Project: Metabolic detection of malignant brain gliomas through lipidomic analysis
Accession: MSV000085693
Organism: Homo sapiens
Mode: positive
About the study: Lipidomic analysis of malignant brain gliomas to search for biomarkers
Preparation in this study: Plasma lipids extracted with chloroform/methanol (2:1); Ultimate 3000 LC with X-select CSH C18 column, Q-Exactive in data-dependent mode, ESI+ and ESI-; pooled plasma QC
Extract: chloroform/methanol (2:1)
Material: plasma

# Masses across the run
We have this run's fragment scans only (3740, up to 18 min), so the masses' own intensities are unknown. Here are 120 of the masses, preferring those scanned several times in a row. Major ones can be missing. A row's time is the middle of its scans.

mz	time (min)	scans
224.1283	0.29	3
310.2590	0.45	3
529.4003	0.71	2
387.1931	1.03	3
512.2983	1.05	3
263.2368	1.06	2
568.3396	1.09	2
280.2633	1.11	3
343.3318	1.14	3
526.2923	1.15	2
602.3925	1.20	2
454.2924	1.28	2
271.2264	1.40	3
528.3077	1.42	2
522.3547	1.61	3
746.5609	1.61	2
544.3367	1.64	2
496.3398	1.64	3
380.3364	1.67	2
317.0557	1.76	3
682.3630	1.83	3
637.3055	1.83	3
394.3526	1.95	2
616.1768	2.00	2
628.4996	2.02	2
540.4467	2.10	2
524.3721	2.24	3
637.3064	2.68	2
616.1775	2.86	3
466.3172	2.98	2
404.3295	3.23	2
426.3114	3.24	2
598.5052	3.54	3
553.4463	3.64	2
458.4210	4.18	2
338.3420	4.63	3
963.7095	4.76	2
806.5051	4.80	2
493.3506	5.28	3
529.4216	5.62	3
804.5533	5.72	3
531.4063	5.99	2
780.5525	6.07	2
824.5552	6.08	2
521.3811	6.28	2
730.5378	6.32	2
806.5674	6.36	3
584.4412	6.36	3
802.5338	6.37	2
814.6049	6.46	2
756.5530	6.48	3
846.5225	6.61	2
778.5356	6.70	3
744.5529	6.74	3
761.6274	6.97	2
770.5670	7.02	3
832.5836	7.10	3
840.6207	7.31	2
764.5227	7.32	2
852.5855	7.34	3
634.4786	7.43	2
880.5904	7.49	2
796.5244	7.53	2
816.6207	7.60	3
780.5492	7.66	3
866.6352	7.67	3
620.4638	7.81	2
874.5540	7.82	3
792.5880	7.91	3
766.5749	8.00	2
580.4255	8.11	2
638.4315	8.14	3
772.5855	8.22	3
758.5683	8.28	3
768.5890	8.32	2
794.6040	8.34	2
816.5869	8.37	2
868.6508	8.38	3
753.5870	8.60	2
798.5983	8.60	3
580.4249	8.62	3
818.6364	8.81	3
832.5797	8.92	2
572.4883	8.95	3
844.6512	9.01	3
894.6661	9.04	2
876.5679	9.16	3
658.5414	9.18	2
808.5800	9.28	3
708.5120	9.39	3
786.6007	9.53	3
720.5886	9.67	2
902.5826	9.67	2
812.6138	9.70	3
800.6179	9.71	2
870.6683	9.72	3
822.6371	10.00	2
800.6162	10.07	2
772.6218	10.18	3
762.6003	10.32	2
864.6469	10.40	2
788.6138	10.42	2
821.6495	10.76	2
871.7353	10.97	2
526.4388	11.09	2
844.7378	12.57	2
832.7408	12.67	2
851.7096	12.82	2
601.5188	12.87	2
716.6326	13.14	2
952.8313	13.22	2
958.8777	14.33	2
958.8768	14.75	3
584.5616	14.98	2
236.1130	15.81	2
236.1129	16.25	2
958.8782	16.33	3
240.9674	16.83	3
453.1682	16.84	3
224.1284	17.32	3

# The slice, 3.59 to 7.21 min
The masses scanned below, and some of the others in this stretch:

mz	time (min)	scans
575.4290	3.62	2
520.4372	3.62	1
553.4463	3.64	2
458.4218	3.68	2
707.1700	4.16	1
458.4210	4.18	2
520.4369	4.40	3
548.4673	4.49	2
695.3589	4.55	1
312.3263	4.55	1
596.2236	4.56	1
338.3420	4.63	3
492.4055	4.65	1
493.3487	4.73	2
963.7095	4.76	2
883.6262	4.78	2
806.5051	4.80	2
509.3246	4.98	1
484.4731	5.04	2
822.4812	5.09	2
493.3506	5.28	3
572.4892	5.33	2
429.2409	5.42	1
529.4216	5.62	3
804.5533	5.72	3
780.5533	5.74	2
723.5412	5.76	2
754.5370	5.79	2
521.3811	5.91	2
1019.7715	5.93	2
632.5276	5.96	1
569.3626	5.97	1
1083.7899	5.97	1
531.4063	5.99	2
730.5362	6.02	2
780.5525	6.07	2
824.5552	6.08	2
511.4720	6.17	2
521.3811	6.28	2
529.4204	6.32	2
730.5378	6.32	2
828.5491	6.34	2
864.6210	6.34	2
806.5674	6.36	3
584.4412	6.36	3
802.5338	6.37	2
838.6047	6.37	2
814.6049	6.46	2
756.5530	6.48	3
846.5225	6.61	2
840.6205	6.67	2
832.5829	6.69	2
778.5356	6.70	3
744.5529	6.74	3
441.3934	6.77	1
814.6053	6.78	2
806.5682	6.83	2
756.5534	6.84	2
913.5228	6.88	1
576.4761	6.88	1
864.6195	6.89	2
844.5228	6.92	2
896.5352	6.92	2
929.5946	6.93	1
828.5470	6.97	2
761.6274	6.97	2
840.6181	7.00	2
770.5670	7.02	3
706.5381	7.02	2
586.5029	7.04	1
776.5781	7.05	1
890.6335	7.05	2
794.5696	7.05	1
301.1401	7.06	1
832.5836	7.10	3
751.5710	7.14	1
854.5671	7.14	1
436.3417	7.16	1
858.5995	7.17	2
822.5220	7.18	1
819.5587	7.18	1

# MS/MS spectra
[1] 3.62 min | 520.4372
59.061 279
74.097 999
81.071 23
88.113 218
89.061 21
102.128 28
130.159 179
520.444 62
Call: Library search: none. Formula: undetermined. Fragments with one fitting formula: 130.159 C8H20N+, 88.113 C5H14N+, 74.097 C4H12N+, 59.061 C2H7N2+.

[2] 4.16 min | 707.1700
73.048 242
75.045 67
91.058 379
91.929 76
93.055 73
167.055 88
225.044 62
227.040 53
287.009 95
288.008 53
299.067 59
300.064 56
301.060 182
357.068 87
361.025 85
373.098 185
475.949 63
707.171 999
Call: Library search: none. Formula: undetermined. Fragments with one fitting formula: 93.055 C3H9O3+, 75.045 C3H7O2+.

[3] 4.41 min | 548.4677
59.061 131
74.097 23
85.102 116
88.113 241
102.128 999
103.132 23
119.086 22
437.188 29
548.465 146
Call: Tentative composition C32H63NNaO4+. This ion alone may not settle the call. (p = 0.88).
Assigned peaks: 85.102 = C6H13+; 88.113 = C5H14N+; 102.128 = C6H16N+; 548.465 = C32H63NNaO4+ (precursor)

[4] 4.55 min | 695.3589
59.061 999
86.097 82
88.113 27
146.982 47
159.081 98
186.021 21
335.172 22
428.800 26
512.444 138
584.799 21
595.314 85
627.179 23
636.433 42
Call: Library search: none. Formula: undetermined. Fragments with one fitting formula: 86.097 C5H12N+, 59.061 C2H7N2+.

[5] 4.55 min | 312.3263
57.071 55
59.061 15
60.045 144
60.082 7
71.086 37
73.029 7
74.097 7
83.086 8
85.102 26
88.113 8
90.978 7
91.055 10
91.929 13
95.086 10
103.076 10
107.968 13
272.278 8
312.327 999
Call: [M+H]+ of C20H41NO; a weak lead is N-octadecylacetamide, CCCCCCCCCCCCCCCCCCNC(C)=O or something close to it. (p = 0.67).
Assigned peaks: 57.071 = C4H9+; 60.045 = C2H6NO+; 60.082 = C3H10N+; 71.086 = C5H11+; 74.097 = C4H12N+; 83.086 = C6H11+; 85.102 = C6H13+; 88.113 = C5H14N+; 95.086 = C7H11+; 312.327 = C20H42NO+ (precursor)

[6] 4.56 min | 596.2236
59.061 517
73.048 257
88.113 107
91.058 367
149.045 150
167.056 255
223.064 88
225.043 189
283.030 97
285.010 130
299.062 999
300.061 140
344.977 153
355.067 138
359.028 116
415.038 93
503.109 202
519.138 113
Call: Likely siloxane background ion. (p = 0.95)

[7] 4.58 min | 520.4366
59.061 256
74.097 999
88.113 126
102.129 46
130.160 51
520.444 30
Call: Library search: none. Formula: undetermined. Fragments with one fitting formula: 130.160 C8H20N+, 88.113 C5H14N+, 74.097 C4H12N+, 59.061 C2H7N2+.

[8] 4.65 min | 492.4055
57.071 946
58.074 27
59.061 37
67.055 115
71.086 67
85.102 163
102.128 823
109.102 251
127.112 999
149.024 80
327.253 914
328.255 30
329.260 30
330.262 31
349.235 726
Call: Tentative composition C30H54NO4+. (p = 0.89). Class: Benzene and substituted derivatives. A better scan would help confirm this.
Assigned peaks: 57.071 = C4H9+; 67.055 = C5H7+; 71.086 = C5H11+; 85.102 = C6H13+; 109.102 = C8H13+; 127.112 = C8H15O+; 149.024 = C8H5O3+; 327.253 = C19H35O4+

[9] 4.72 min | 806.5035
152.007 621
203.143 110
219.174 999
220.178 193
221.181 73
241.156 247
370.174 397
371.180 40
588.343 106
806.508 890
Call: [M+Na]+ of C48H69N3O6; best candidate, uncertain: Irganox 3114, CC(C)(C)c1cc(Cn2c(=O)n(Cc3cc(C(C)(C)C)c(O)c(C(C)(C)C)c3)c(=O)n(Cc3cc(C(C)(C)C)c(O)c(C(C)(C)C)c3)c2=O)cc(C(C)(C)C)c1O. (p = 0.69). Class: Benzene and substituted derivatives.
Assigned peaks: 152.007 = C3H3N3NaO3+; 203.143 = C14H19O+; 219.174 = C15H23O+; 370.174 = C18H25N3NaO4+; 806.508 = C48H69N3NaO6+ (precursor)
Ranked candidates for C48H69N3O6 [M+Na]+: Irganox 3114, CC(C)(C)c1cc(Cn2c(=O)n(Cc3cc(C(C)(C)C)c(O)c(C(C)(C)C)c3)c(=O)n(Cc3cc(C(C)(C)C)c(O)c(C(C)(C)C)c3)c2=O)cc(C(C)(C)C)c1O 0.69; none of these 0.31

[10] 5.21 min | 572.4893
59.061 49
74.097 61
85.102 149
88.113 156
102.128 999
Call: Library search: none. Ranked ion formulas (unconfirmed): C33H66NO6+, score 0.70. Fragments with one fitting formula: 102.128 C6H16N+, 88.113 C5H14N+, 85.102 C6H13+, 74.097 C4H12N+.

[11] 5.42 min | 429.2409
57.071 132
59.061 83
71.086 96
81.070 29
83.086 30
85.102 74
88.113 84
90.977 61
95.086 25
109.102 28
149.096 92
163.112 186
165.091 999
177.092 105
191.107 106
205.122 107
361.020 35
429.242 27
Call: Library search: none. Ranked ion formulas (unconfirmed): C21H37N2O5S+, score 0.15; C24H34ClN4O+, score 0.08. Fragments with one fitting formula: 88.113 C5H14N+, 85.102 C6H13+, 71.086 C5H11+, 59.061 C2H7N2+, 57.071 C4H9+.

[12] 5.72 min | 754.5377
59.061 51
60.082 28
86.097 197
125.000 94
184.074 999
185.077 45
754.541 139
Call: Level 3: PC 34:4 | C42H76NO8P | [M+H]+.
Assigned peaks: 86.097 = C5H12N+; 125.000 = C2H6O4P+; 184.074 = C5H15NO4P+; 754.541 = C42H77NO8P+ (precursor)

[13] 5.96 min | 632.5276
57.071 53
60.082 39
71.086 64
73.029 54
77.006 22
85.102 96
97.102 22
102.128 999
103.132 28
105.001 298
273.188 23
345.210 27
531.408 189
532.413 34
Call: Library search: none. Ranked ion formulas (unconfirmed): C36H74NO5S+, score 0.11. Fragments with one fitting formula: 102.128 C6H16N+, 85.102 C6H13+, 73.029 C3H5O2+, 71.086 C5H11+, 57.071 C4H9+.

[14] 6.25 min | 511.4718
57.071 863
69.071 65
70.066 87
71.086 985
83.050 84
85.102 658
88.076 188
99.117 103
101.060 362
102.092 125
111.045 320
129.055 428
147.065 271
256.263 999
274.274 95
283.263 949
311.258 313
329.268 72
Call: Ion formula C32H63O4+; adduct and structure open. (p = 0.99). Class: Fatty Acyls.
Assigned peaks: 57.071 = C4H9+; 69.071 = C5H9+; 71.086 = C5H11+; 83.050 = C5H7O+; 85.102 = C6H13+; 99.117 = C7H15+; 101.060 = C5H9O2+; 111.045 = C6H7O2+; 129.055 = C6H9O3+; 147.065 = C6H11O4+; 283.263 = C18H35O2+; 311.258 = C19H35O3+; 329.268 = C19H37O4+

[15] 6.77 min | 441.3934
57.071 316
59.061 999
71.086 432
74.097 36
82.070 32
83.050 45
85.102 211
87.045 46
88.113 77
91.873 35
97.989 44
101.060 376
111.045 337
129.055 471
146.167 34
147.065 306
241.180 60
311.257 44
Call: Likely formula C27H52O4 ([M+H]+, ion C27H53O4+). (p = 0.90). Class: Fatty Acyls.
Assigned peaks: 57.071 = C4H9+; 71.086 = C5H11+; 83.050 = C5H7O+; 85.102 = C6H13+; 87.045 = C4H7O2+; 101.060 = C5H9O2+; 111.045 = C6H7O2+; 129.055 = C6H9O3+; 147.065 = C6H11O4+; 241.180 = C14H25O3+; 311.257 = C19H35O3+
Ranked candidates for C27H52O4 [M+H]+: CCCCCCCCCCCCCOC(=O)CCCCC(=O)OCCCCCCCC (in silico) 0.14; none of these 0.86

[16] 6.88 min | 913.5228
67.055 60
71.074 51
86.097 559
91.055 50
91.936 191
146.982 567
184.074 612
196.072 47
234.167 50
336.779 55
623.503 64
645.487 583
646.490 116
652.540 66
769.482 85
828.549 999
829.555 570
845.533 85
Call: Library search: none. Formula: undetermined. Fragments with one fitting formula: 86.097 C5H12N+, 67.055 C5H7+.

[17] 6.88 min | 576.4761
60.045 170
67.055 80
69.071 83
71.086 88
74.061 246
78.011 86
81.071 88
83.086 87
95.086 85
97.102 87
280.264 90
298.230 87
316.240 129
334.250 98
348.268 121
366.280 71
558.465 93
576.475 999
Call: Formula C32H66NO5P ([M+H]+), rings plus double bonds: 1. No structure assigned.
Assigned peaks: 60.045 = C2H6NO+; 67.055 = C5H7+; 69.071 = C5H9+; 71.086 = C5H11+; 74.061 = C3H8NO+; 81.071 = C6H9+; 83.086 = C6H11+; 95.086 = C7H11+; 97.102 = C7H13+; 280.264 = C18H34NO+; 334.250 = C17H37NO3P+; 348.268 = C18H39NO3P+; 366.280 = C18H41NO4P+; 558.465 = C32H65NO4P+ (loss of H2O); 576.475 = C32H67NO5P+ (precursor)

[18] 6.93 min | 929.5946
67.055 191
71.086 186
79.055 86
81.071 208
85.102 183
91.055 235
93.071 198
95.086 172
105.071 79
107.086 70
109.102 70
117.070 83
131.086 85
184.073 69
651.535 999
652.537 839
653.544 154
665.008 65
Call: Tentative composition C49H87NO13P+. The selected precursor is its M+1 isotope peak. (p = 0.65)

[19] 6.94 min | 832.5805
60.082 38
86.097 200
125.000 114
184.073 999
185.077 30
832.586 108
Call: [M+H]+ of PC 40:7, C48H82NO8P (rule-based lipid annotation).
Assigned peaks: 86.097 = C5H12N+; 125.000 = C2H6O4P+; 184.073 = C5H15NO4P+; 832.586 = C48H83NO8P+ (precursor)

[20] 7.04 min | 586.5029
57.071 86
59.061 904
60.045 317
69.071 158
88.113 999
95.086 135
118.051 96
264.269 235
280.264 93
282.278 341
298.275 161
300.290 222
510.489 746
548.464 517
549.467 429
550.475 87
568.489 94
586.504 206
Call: Likely formula C34H67NO6 ([M+H]+, ion C34H68NO6+). (p = 0.97).
Assigned peaks: 57.071 = C4H9+; 60.045 = C2H6NO+; 69.071 = C5H9+; 88.113 = C5H14N+; 95.086 = C7H11+; 118.051 = C4H8NO3+; 264.269 = C18H34N+; 280.264 = C18H34NO+; 282.278 = C18H36NO+; 298.275 = C18H36NO2+; 300.290 = C18H38NO2+; 510.489 = C32H64NO3+ (loss of C2H4O3); 586.504 = C34H68NO6+ (precursor)

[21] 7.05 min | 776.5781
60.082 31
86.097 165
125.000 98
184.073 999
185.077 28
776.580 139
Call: Likely formula C42H82NO9P ([M+H]+, ion C42H83NO9P+). (p = 0.85). Class: Glycerophospholipids.
Assigned peaks: 86.097 = C5H12N+; 125.000 = C2H6O4P+; 184.073 = C5H15NO4P+; 776.580 = C42H83NO9P+ (precursor)

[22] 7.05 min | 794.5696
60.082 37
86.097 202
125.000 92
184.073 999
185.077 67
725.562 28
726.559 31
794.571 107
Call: Tentative composition C45H81NO8P+. (p = 0.62).
Assigned peaks: 86.097 = C5H12N+; 125.000 = C2H6O4P+; 184.073 = C5H15NO4P+; 794.571 = C45H81NO8P+ (precursor)

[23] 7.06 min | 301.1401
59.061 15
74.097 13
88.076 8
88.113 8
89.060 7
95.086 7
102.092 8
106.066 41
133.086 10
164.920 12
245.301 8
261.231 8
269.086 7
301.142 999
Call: Tentative composition C16H22NaO4+. Possibly formed in the source.

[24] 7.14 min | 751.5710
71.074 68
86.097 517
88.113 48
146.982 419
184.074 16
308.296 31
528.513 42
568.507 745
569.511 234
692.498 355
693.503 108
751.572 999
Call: Ion formula C41H81N2NaO6P+; adduct and structure open. (p = 0.99). Class: Sphingolipids.
Assigned peaks: 86.097 = C5H12N+; 88.113 = C5H14N+; 146.982 = C2H5NaO4P+; 692.498 = C38H72NNaO6P+ (loss of C3H9N); 751.572 = C41H81N2NaO6P+ (precursor)

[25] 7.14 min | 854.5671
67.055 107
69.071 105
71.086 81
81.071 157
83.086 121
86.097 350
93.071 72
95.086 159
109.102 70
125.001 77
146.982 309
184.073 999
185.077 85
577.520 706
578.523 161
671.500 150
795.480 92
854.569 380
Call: Appears at about the same time as scan 19, and the two masses fit one molecule, C48H82NO8P, as [M+H]+ there and [M+Na]+ here. That would make the ion C48H82NNaO8P+.
Assigned peaks: 67.055 = C5H7+; 69.071 = C5H9+; 71.086 = C5H11+; 81.071 = C6H9+; 83.086 = C6H11+; 86.097 = C5H12N+; 93.071 = C7H9+; 95.086 = C7H11+; 109.102 = C8H13+; 146.982 = C2H5NaO4P+; 854.569 = C48H82NNaO8P+ (precursor)

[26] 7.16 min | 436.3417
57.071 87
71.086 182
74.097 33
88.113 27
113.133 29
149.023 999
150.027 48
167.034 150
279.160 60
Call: Likely formula C26H42O4 ([M+NH4]+, ion C26H46NO4+). (p = 0.92). Class: Benzene and substituted derivatives.
Assigned peaks: 57.071 = C4H9+; 71.086 = C5H11+; 149.023 = C8H5O3+; 167.034 = C8H7O4+; 279.160 = C16H23O4+
Ranked candidates for C26H42O4 [M+NH4]+: Dinonyl phthalate, CCCCCCCCCOC(=O)c1ccccc1C(=O)OCCCCCCCCC 0.11; Octyl decyl phthalate, CCCCCCCCCCOC(=O)c1ccccc1C(=O)OCCCCCCCC 0.05; 1-O-heptyl 2-O-undecyl benzene-1,2-dicarboxylate, CCCCCCCCCCCOC(=O)c1ccccc1C(=O)OCCCCCCC 0.04; bis(2-ethylheptyl) benzene-1,2-dicarboxylate, CCCCCC(CC)COC(=O)c1ccccc1C(=O)OCC(CC)CCCCC 0.03; none of these 0.77

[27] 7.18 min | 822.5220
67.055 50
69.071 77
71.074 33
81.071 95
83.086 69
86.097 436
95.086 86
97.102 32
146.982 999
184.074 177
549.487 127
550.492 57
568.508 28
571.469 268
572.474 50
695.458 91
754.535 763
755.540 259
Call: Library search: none. Formula: undetermined. Fragments with one fitting formula: 95.086 C7H11+, 86.097 C5H12N+, 83.086 C6H11+, 81.071 C6H9+, 69.071 C5H9+.

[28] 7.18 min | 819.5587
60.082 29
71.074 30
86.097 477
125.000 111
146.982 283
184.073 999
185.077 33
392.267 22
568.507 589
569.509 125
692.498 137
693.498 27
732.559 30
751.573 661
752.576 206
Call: Tentative composition C44H81N2NaO8P+. This ion alone may not settle the call. (p = 0.65).
Assigned peaks: 86.097 = C5H12N+; 146.982 = C2H5NaO4P+

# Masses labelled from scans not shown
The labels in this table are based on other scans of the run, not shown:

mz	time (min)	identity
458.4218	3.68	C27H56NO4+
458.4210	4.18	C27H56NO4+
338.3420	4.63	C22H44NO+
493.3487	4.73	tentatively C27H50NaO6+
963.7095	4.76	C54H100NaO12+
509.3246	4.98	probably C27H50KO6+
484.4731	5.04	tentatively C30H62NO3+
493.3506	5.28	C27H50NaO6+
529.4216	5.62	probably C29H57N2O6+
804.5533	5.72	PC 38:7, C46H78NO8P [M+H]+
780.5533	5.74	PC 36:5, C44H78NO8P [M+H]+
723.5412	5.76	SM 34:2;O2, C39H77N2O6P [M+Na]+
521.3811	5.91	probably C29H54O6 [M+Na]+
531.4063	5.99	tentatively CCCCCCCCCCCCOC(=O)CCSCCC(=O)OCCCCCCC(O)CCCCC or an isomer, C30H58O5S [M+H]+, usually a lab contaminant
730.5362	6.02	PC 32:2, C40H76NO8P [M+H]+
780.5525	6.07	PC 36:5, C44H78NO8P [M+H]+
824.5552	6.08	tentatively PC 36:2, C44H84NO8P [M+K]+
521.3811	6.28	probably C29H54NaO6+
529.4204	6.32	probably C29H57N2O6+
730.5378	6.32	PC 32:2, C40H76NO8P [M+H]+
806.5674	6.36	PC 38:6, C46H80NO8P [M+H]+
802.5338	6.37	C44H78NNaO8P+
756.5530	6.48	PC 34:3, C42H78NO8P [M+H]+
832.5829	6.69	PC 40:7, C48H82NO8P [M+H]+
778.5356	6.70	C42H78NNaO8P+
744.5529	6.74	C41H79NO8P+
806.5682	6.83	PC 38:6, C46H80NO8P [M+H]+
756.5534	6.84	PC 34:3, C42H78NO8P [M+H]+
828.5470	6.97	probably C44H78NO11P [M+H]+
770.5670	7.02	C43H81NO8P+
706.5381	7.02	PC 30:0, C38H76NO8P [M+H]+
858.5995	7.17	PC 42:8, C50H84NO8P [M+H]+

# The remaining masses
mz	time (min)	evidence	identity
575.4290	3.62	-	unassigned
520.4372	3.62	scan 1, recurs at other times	unassigned (perhaps background, or a peak's tail)
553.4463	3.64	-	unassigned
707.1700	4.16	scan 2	unassigned
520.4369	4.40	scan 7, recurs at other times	unassigned (perhaps background, or a peak's tail)
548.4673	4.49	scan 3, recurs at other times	tentatively C32H63NNaO4+ (perhaps background, or a peak's tail)
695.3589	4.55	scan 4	unassigned
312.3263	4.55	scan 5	tentatively N-octadecylacetamide or an isomer, C20H41NO [M+H]+
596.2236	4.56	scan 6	probably a siloxane background ion
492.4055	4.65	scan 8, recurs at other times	tentatively C30H54NO4+ (perhaps background, or a peak's tail)
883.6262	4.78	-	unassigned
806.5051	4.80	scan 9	tentatively Irganox 3114, C48H69N3O6 [M+Na]+, usually a lab contaminant
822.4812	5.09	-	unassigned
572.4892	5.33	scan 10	unassigned
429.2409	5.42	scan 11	unassigned
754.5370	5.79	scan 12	PC 34:4, C42H76NO8P [M+H]+
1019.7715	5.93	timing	probably [2M+Na]+ of the molecule that gives 521.3811 (C29H54O6)
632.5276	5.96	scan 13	unassigned
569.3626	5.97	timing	probably [M+K]+ of the molecule that gives 531.4063 (tentatively CCCCCCCCCCCCOC(=O)CCSCCC(=O)OCCCCCCC(O)CCCCC or an isomer), usually a lab contaminant
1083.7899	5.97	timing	probably [2M+Na]+ of the molecule that gives 531.4063 (tentatively CCCCCCCCCCCCOC(=O)CCSCCC(=O)OCCCCCCC(O)CCCCC or an isomer), usually a lab contaminant
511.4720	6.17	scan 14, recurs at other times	C32H63O4+ (perhaps background, or a peak's tail)
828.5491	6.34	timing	probably [M+Na]+ of the molecule that gives 806.5674 (PC 38:6)
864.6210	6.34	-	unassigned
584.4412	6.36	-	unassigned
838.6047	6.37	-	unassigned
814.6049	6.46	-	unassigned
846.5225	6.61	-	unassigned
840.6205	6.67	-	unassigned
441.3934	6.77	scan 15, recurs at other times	probably C27H52O4 [M+H]+ (perhaps background, or a peak's tail)
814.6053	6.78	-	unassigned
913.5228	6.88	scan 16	unassigned
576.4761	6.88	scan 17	probably C32H66NO5P [M+H]+
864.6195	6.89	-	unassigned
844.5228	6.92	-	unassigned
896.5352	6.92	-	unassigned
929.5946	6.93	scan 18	perhaps an isotope peak of C49H87NO13P+
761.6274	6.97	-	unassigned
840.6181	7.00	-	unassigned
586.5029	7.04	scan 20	probably C34H67NO6 [M+H]+
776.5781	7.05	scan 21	probably C42H82NO9P [M+H]+
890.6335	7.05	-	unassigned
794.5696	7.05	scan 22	tentatively C45H81NO8P+
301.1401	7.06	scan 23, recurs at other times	tentatively C16H22NaO4+ (perhaps background, or a peak's tail)
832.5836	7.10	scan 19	PC 40:7, C48H82NO8P [M+H]+
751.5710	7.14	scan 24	C41H81N2NaO6P+
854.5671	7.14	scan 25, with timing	probably [M+Na]+ of the molecule that gives 832.5836 (PC 40:7)
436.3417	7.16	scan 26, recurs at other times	probably C26H42O4 [M+NH4]+ (perhaps background, or a peak's tail)
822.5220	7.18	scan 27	unassigned
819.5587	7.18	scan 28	tentatively C44H81N2NaO8P+

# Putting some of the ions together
- At 5.91 min, 2 masses probably come from one molecule, C29H54O6: 521.3811 [M+Na]+ and 1019.7715 [2M+Na]+.
- At 5.99 min, 3 masses probably come from one molecule, tentatively CCCCCCCCCCCCOC(=O)CCSCCC(=O)OCCCCCCC(O)CCCCC or an isomer (C30H58O5S), usually a lab contaminant: 531.4063 [M+H]+, 569.3626 [M+K]+ and 1083.7899 [2M+Na]+.
- At 6.36 min, 2 masses probably come from one molecule, PC 38:6 (C46H80NO8P): 806.5674 [M+H]+ and 828.5491 [M+Na]+.
- At 7.10 min, 2 masses probably come from one molecule, PC 40:7 (C48H82NO8P): 832.5836 [M+H]+ and 854.5671 [M+Na]+.